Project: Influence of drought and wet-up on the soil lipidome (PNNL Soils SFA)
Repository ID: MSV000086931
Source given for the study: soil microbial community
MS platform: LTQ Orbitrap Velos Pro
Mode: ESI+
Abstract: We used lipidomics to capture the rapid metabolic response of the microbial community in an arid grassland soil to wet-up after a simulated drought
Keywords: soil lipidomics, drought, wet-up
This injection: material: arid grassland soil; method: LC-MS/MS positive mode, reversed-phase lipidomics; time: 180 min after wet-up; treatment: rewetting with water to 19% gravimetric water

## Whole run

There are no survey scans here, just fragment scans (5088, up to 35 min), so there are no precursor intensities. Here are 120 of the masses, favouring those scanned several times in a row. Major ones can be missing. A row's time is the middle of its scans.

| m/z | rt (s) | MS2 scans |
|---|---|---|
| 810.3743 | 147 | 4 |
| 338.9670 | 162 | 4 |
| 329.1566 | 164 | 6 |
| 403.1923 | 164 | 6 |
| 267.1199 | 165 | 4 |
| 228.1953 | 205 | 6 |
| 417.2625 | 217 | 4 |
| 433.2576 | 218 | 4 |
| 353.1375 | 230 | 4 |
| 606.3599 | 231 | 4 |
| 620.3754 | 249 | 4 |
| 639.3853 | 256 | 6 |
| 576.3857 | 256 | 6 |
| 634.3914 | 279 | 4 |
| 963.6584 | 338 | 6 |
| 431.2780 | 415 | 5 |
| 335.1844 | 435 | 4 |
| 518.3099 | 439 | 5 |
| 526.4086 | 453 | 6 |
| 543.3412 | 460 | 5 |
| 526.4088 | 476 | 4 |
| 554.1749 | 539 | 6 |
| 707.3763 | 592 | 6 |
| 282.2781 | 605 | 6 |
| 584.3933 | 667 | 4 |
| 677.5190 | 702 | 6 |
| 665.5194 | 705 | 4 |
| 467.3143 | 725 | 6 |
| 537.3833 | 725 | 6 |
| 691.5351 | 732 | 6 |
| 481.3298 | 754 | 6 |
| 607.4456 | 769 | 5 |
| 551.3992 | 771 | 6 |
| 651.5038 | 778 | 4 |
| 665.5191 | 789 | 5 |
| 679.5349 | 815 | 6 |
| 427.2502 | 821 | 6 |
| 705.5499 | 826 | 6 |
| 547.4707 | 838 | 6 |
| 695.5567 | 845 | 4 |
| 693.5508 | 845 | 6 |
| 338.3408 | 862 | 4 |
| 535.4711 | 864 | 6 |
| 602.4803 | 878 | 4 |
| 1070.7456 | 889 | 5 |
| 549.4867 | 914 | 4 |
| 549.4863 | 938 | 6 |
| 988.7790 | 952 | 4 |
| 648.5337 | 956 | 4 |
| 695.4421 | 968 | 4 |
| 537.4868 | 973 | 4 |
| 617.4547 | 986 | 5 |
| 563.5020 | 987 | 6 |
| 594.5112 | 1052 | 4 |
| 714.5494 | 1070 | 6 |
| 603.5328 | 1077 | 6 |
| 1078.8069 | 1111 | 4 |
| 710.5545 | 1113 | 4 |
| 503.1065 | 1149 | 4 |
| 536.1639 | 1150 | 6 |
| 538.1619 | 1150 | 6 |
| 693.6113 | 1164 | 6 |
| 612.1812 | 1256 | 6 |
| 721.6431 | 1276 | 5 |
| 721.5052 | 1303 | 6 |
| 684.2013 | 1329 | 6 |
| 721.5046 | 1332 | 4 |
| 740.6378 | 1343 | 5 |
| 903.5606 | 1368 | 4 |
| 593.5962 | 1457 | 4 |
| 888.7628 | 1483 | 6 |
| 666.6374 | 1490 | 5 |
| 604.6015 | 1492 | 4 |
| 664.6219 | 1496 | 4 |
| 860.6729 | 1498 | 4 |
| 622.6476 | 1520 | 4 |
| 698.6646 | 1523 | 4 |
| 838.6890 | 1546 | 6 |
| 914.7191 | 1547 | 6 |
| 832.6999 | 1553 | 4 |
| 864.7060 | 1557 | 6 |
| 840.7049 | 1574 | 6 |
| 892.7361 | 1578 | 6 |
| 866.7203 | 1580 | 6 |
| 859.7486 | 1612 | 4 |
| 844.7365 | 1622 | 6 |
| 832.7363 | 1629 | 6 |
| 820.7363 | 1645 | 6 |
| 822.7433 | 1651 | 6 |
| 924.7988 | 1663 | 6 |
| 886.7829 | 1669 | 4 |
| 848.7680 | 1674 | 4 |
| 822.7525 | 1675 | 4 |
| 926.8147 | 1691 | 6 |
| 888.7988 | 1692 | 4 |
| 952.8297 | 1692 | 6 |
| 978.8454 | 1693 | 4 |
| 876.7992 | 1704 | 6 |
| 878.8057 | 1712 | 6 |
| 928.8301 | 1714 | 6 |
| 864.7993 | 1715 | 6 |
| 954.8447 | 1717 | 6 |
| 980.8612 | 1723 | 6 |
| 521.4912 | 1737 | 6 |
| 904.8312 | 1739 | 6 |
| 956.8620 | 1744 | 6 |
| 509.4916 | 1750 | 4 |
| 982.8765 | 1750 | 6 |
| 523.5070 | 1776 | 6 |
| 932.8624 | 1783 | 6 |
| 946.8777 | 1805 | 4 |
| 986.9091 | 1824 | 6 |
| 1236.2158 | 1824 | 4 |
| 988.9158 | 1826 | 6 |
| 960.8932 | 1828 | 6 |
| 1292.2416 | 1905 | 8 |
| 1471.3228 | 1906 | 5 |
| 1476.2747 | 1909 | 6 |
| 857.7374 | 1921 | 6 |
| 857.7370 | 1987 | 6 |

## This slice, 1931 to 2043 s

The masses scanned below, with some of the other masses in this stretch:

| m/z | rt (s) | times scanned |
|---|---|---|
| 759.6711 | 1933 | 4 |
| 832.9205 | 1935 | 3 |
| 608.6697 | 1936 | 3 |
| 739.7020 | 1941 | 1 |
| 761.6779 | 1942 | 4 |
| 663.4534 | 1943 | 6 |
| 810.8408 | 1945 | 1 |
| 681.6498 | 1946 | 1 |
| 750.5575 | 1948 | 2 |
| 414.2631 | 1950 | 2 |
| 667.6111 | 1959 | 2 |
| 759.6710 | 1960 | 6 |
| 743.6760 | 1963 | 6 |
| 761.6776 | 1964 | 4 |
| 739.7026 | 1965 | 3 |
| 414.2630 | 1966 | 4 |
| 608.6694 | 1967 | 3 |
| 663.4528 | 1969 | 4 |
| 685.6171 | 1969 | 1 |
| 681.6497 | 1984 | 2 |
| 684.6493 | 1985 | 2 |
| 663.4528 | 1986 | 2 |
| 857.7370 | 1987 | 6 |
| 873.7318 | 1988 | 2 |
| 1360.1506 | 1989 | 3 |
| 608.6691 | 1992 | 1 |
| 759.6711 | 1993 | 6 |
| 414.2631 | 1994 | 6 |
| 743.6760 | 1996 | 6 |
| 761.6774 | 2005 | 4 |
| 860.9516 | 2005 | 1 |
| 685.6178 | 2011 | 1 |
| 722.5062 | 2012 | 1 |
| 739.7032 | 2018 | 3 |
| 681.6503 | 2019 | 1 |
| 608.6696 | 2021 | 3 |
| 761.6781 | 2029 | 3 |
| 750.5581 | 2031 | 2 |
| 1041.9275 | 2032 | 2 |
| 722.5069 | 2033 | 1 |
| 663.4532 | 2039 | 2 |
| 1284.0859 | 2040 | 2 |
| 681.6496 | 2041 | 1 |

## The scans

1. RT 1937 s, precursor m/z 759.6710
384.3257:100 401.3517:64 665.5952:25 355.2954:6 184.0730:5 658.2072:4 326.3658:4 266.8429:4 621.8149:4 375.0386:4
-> Tentative formulas, best first: C44H92N2O5P+, score 0.18.

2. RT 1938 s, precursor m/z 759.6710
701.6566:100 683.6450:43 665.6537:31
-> Tentative formulas, best first: C44H92N2O5P+, score 0.14.

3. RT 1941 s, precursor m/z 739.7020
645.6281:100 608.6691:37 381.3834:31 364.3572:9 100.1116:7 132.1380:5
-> By mass alone: 132.1380 C7H18NO+, 100.1116 C6H14N+.

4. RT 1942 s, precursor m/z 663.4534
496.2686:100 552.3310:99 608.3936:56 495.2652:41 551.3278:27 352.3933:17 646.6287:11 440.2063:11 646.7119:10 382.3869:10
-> The ion is C42H64O4P+.

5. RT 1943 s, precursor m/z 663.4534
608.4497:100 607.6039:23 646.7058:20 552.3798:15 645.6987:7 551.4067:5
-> The ion is C42H64O4P+. This scan alone may not settle the call. Much of the strong signal is not assigned to this ion.

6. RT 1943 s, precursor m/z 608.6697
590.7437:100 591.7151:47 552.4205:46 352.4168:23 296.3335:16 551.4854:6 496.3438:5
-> Likely inorganic or metal-containing ion.

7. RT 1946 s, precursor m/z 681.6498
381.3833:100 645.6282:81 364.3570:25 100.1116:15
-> Tentatively CCCCCCC(O)CCCCCCCCCCC(=O)NCCCCCCNC(=O)CCCCCCCCCCC(O)CCCCCC or a related isomer (C42H84N2O4, [M+H]+).
Fragment ions:
  100.1116 C6H14N+
  364.3570 C24H46NO+
  381.3833 C24H49N2O+
  645.6282 C42H81N2O2+

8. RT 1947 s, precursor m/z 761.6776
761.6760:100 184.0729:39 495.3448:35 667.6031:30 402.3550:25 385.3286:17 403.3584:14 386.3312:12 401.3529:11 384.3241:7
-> Unassigned.

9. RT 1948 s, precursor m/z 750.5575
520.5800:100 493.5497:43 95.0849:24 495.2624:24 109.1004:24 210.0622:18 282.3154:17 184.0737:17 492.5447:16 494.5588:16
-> By mass alone: 109.1004 C8H13+, 95.0849 C7H11+.

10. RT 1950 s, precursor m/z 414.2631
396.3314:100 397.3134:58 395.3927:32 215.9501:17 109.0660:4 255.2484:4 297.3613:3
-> The ion is C25H36NO4+. This scan alone may not settle the call. Much of the strong signal is not assigned to this ion.

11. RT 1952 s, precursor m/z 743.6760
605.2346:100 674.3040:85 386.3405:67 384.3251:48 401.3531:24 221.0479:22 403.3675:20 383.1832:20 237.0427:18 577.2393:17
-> Ion formula probably C49H88N2NaO+. This scan alone may not settle the call.

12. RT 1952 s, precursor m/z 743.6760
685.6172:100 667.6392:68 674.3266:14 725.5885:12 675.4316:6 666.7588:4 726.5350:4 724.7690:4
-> Ion formula probably C49H88N2NaO+. This scan alone may not settle the call.

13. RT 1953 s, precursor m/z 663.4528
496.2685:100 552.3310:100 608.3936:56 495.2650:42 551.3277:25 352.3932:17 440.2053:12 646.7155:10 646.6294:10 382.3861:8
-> The ion is C42H64O4P+.

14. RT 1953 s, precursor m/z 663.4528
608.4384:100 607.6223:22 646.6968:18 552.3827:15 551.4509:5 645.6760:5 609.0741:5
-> The ion is C42H64O4P+. This scan alone may not settle the call.

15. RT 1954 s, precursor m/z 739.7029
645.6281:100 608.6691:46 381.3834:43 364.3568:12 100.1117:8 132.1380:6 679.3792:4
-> By mass alone: 132.1380 C7H18NO+, 100.1117 C6H14N+. Tentative formulas, best first: C49H91N2O2+, score 0.45.

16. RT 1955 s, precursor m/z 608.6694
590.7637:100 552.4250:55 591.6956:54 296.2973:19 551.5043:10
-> Likely inorganic or metal-containing ion. This scan alone may not settle the call.

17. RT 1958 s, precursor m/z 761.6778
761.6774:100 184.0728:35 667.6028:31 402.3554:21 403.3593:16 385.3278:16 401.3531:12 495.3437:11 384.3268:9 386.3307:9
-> Unknown.

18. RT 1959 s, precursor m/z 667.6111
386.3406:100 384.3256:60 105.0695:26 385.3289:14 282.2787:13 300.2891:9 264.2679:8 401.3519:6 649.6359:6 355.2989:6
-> Ion C44H79N2O2+, likely [M+H]+ of C44H78N2O2; structure open.
Fragment ions:
  105.0695 C8H9+
  264.2679 C18H34N+
  282.2787 C18H36NO+
  300.2891 C18H38NO2+
  355.2989 C25H39O+
  384.3256 C26H42NO+
  386.3406 C26H44NO+
  401.3519 C26H45N2O+
Ranked candidates for C44H78N2O2 [M+H]+:
  CCCCCCCCC=CCCCCCCCC(=O)NCc1cccc(CNC(=O)CCCCCCCCCCCCCCCCC)c1 (in silico) (0.11)
  CCCCCCCCC=CCCCCCCCC(=O)NCc1ccc(CNC(=O)CCCCCCCCCCCCCCCCC)cc1 (in silico) (0.06)
  something else (0.83)

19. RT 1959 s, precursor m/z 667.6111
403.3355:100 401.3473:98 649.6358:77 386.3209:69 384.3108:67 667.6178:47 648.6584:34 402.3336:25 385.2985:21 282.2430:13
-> Ion formula probably C44H79N2O2+. This scan alone may not settle the call.

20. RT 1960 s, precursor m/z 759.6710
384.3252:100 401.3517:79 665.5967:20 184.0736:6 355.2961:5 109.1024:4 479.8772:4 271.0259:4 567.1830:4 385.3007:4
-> Tentative formulas, best first: C44H92N2O5P+, score 0.13.

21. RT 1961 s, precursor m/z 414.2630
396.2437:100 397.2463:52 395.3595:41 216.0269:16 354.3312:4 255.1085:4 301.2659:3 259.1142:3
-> The ion is C25H36NO4+. This scan alone may not settle the call. Much of the strong signal is not assigned to this ion.

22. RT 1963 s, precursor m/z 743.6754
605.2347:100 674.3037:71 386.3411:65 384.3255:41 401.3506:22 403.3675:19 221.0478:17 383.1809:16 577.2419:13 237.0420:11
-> No confident match or formula.

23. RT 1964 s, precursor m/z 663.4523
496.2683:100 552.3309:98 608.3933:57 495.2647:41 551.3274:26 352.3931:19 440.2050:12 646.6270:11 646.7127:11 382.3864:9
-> The ion is C42H64O4P+.

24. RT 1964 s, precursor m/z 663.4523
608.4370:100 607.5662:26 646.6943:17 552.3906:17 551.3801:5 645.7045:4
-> The ion is C42H64O4P+. This scan alone may not settle the call.

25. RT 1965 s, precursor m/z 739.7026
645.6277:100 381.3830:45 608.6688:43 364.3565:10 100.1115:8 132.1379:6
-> By mass alone: 132.1379 C7H18NO+, 100.1115 C6H14N+. Tentative formulas, best first: C49H91N2O2+, score 0.40.

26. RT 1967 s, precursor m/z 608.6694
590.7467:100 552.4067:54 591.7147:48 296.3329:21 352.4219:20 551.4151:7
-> Likely inorganic or metal-containing ion. This scan alone may not settle the call.

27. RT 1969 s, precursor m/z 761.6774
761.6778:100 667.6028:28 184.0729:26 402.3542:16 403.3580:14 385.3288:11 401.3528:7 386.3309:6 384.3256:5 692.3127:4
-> Unknown.

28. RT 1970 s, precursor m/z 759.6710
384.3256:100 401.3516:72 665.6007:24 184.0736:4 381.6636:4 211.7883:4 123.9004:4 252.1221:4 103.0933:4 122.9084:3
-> Tentative formulas, best first: C44H92N2O5P+, score 0.13.

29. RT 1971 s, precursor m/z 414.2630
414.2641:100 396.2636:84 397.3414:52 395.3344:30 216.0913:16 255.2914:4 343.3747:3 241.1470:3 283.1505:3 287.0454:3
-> The ion is C25H36NO4+. This scan alone may not settle the call. Much of the strong signal is not assigned to this ion.

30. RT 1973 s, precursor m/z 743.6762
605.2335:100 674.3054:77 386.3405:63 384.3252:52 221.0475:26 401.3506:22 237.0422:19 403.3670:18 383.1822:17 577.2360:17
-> No confident match or formula.

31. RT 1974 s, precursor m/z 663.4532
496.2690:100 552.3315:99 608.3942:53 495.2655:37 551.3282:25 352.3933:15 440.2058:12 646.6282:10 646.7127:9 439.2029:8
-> The ion is C42H64O4P+.

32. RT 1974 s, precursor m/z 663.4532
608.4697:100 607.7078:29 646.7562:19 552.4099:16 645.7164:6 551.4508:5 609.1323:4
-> The ion is C42H64O4P+. This scan alone may not settle the call. Much of the strong signal is not assigned to this ion.

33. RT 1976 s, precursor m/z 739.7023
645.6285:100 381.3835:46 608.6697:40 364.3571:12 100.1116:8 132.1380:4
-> By mass alone: 100.1116 C6H14N+. Tentative formulas, best first: C49H91N2O2+, score 0.46.

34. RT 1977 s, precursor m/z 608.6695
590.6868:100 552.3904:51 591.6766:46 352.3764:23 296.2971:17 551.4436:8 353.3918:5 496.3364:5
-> Likely inorganic or metal-containing ion. This scan alone may not settle the call.

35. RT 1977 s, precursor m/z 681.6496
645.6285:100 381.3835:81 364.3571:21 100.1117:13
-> Tentatively CCCCCCC(O)CCCCCCCCCCC(=O)NCCCCCCNC(=O)CCCCCCCCCCC(O)CCCCCC or a related isomer (C42H84N2O4, [M+H]+).
Fragment ions:
  100.1117 C6H14N+
  364.3571 C24H46NO+
  381.3835 C24H49N2O+
  645.6285 C42H81N2O2+

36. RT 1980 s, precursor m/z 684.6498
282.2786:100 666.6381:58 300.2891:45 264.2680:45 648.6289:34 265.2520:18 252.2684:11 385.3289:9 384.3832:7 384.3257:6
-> A weak lead: Cer 42:0;O4, C42H85NO5, [M+H]+.
Fragment ions:
  252.2684 C17H34N+
  264.2680 C18H34N+
  265.2520 C18H33O+
  282.2786 C18H36NO+
  300.2891 C18H38NO2+
  384.3832 C24H50NO2+
  385.3289 C23H45O4+
  648.6289 C42H82NO3+
  666.6381 C42H84NO4+

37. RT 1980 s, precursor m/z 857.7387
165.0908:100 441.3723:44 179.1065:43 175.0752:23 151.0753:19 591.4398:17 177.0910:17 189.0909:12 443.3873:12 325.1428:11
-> By mass alone: 165.0908 C10H13O2+, 151.0753 C9H11O2+.

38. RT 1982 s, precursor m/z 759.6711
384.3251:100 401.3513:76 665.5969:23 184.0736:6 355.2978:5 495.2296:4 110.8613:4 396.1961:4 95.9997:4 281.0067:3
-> Tentative formulas, best first: C44H92N2O5P+, score 0.25.

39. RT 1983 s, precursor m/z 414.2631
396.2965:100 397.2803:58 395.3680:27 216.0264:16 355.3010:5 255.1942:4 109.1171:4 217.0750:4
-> The ion is C25H36NO4+. This scan alone may not settle the call. Much of the strong signal is not assigned to this ion.

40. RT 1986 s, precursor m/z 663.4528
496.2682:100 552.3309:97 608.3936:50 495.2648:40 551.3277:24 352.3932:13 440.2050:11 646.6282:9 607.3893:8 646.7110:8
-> The ion is C42H64O4P+.

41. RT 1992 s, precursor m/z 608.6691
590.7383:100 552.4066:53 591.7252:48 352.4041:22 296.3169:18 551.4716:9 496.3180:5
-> Likely inorganic or metal-containing ion. This scan alone may not settle the call.

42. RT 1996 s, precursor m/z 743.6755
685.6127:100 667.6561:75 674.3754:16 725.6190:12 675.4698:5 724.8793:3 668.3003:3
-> Ion formula probably C49H88N2NaO+. This scan alone may not settle the call.

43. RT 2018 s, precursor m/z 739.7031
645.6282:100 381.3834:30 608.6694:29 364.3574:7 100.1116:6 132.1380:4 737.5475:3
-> Tentative formulas, best first: C49H91N2O2+, score 0.52. Assuming C49H91N2O2+: fragment formulas: 645.6282 C42H81N2O2+, 608.6694 C41H86NO+, 381.3834 C24H49N2O+, 364.3574 C24H46NO+, 132.1380 C7H18NO+, 100.1116 C6H14N+.

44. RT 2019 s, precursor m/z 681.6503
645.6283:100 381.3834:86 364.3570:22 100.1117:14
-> Tentatively CCCCCCC(O)CCCCCCCCCCC(=O)NCCCCCCNC(=O)CCCCCCCCCCC(O)CCCCCC or a related isomer (C42H84N2O4, [M+H]+).
Fragment ions:
  100.1117 C6H14N+
  364.3570 C24H46NO+
  381.3834 C24H49N2O+
  645.6283 C42H81N2O2+

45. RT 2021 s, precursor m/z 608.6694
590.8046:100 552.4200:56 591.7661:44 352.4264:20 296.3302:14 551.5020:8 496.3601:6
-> Likely inorganic or metal-containing ion.

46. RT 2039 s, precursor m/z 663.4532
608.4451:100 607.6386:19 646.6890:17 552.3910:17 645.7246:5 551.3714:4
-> The ion is C42H64O4P+. This scan alone may not settle the call. Much of the strong signal is not assigned to this ion.

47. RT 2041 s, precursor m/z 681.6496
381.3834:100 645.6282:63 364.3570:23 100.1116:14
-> Tentatively CCCCCCC(O)CCCCCCCCCCC(=O)NCCCCCCNC(=O)CCCCCCCCCCC(O)CCCCCC or a related isomer (C42H84N2O4, [M+H]+). Class: Fatty Acyls.
Fragment ions:
  100.1116 C6H14N+
  364.3570 C24H46NO+
  381.3834 C24H49N2O+
  645.6282 C42H81N2O2+

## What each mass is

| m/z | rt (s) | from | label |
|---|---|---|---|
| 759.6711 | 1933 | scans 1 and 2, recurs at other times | unknown (perhaps background, or a peak's tail) |
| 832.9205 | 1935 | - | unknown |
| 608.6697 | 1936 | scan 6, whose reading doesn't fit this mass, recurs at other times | unknown (perhaps background, or a peak's tail) |
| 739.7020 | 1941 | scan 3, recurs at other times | unknown (perhaps background, or a peak's tail) |
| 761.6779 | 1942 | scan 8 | unknown |
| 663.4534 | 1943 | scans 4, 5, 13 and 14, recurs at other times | probably C42H64O4P+ (perhaps background, or a peak's tail) |
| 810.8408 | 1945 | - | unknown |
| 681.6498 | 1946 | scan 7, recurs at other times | tentatively CCCCCCC(O)CCCCCCCCCCC(=O)NCCCCCCNC(=O)CCCCCCCCCCC(O)CCCCCC or an isomer, C42H84N2O4 [M+H]+, usually a lab contaminant (perhaps background, or a peak's tail) |
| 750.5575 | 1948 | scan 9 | unknown |
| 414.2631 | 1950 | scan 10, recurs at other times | probably C25H36NO4+ (the spectrum may be mixed) (perhaps background, or a peak's tail) |
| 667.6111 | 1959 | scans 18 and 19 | probably C44H78N2O2 [M+H]+ |
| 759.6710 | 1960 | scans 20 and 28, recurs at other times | unknown (perhaps background, or a peak's tail) |
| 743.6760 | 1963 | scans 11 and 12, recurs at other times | tentatively C49H88N2NaO+ (perhaps background, or a peak's tail) |
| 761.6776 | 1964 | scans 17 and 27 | unknown |
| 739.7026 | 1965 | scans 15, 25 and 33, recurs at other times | unknown (perhaps background, or a peak's tail) |
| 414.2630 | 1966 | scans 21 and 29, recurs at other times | probably C25H36NO4+ (the spectrum may be mixed) (perhaps background, or a peak's tail) |
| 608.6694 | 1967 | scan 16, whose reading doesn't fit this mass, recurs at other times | unknown (perhaps background, or a peak's tail) |
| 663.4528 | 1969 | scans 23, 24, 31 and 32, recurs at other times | probably C42H64O4P+ (perhaps background, or a peak's tail) |
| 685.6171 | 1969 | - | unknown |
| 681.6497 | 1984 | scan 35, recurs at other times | tentatively CCCCCCC(O)CCCCCCCCCCC(=O)NCCCCCCNC(=O)CCCCCCCCCCC(O)CCCCCC or an isomer, C42H84N2O4 [M+H]+, usually a lab contaminant (perhaps background, or a peak's tail) |
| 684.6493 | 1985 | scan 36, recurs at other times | tentatively Cer 42:0;O4, C42H85NO5 [M+H]+ (perhaps background, or a peak's tail) |
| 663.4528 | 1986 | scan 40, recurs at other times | probably C42H64O4P+ (perhaps background, or a peak's tail) |
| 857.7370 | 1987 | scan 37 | unknown |
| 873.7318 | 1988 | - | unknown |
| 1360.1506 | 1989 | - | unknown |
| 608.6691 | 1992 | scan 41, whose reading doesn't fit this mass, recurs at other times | unknown (perhaps background, or a peak's tail) |
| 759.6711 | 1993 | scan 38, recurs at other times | unknown (perhaps background, or a peak's tail) |
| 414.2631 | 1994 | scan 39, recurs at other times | probably C25H36NO4+ (the spectrum may be mixed) (perhaps background, or a peak's tail) |
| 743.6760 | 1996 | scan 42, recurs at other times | tentatively C49H88N2NaO+ (perhaps background, or a peak's tail) |
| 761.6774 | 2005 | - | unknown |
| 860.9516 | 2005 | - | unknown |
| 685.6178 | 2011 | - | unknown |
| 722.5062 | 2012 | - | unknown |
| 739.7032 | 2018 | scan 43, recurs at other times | unknown (perhaps background, or a peak's tail) |
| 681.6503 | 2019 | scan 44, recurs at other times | tentatively CCCCCCC(O)CCCCCCCCCCC(=O)NCCCCCCNC(=O)CCCCCCCCCCC(O)CCCCCC or an isomer, C42H84N2O4 [M+H]+, usually a lab contaminant (perhaps background, or a peak's tail) |
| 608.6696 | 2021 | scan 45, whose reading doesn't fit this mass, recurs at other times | unknown (perhaps background, or a peak's tail) |
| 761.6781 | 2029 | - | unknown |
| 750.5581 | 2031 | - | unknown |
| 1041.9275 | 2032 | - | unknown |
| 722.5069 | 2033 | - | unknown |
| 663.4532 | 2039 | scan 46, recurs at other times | probably C42H64O4P+ (the spectrum may be mixed) (perhaps background, or a peak's tail) |
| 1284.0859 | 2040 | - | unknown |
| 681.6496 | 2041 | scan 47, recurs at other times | tentatively CCCCCCC(O)CCCCCCCCCCC(=O)NCCCCCCNC(=O)CCCCCCCCCCC(O)CCCCCC or an isomer, C42H84N2O4 [M+H]+, usually a lab contaminant (perhaps background, or a peak's tail) |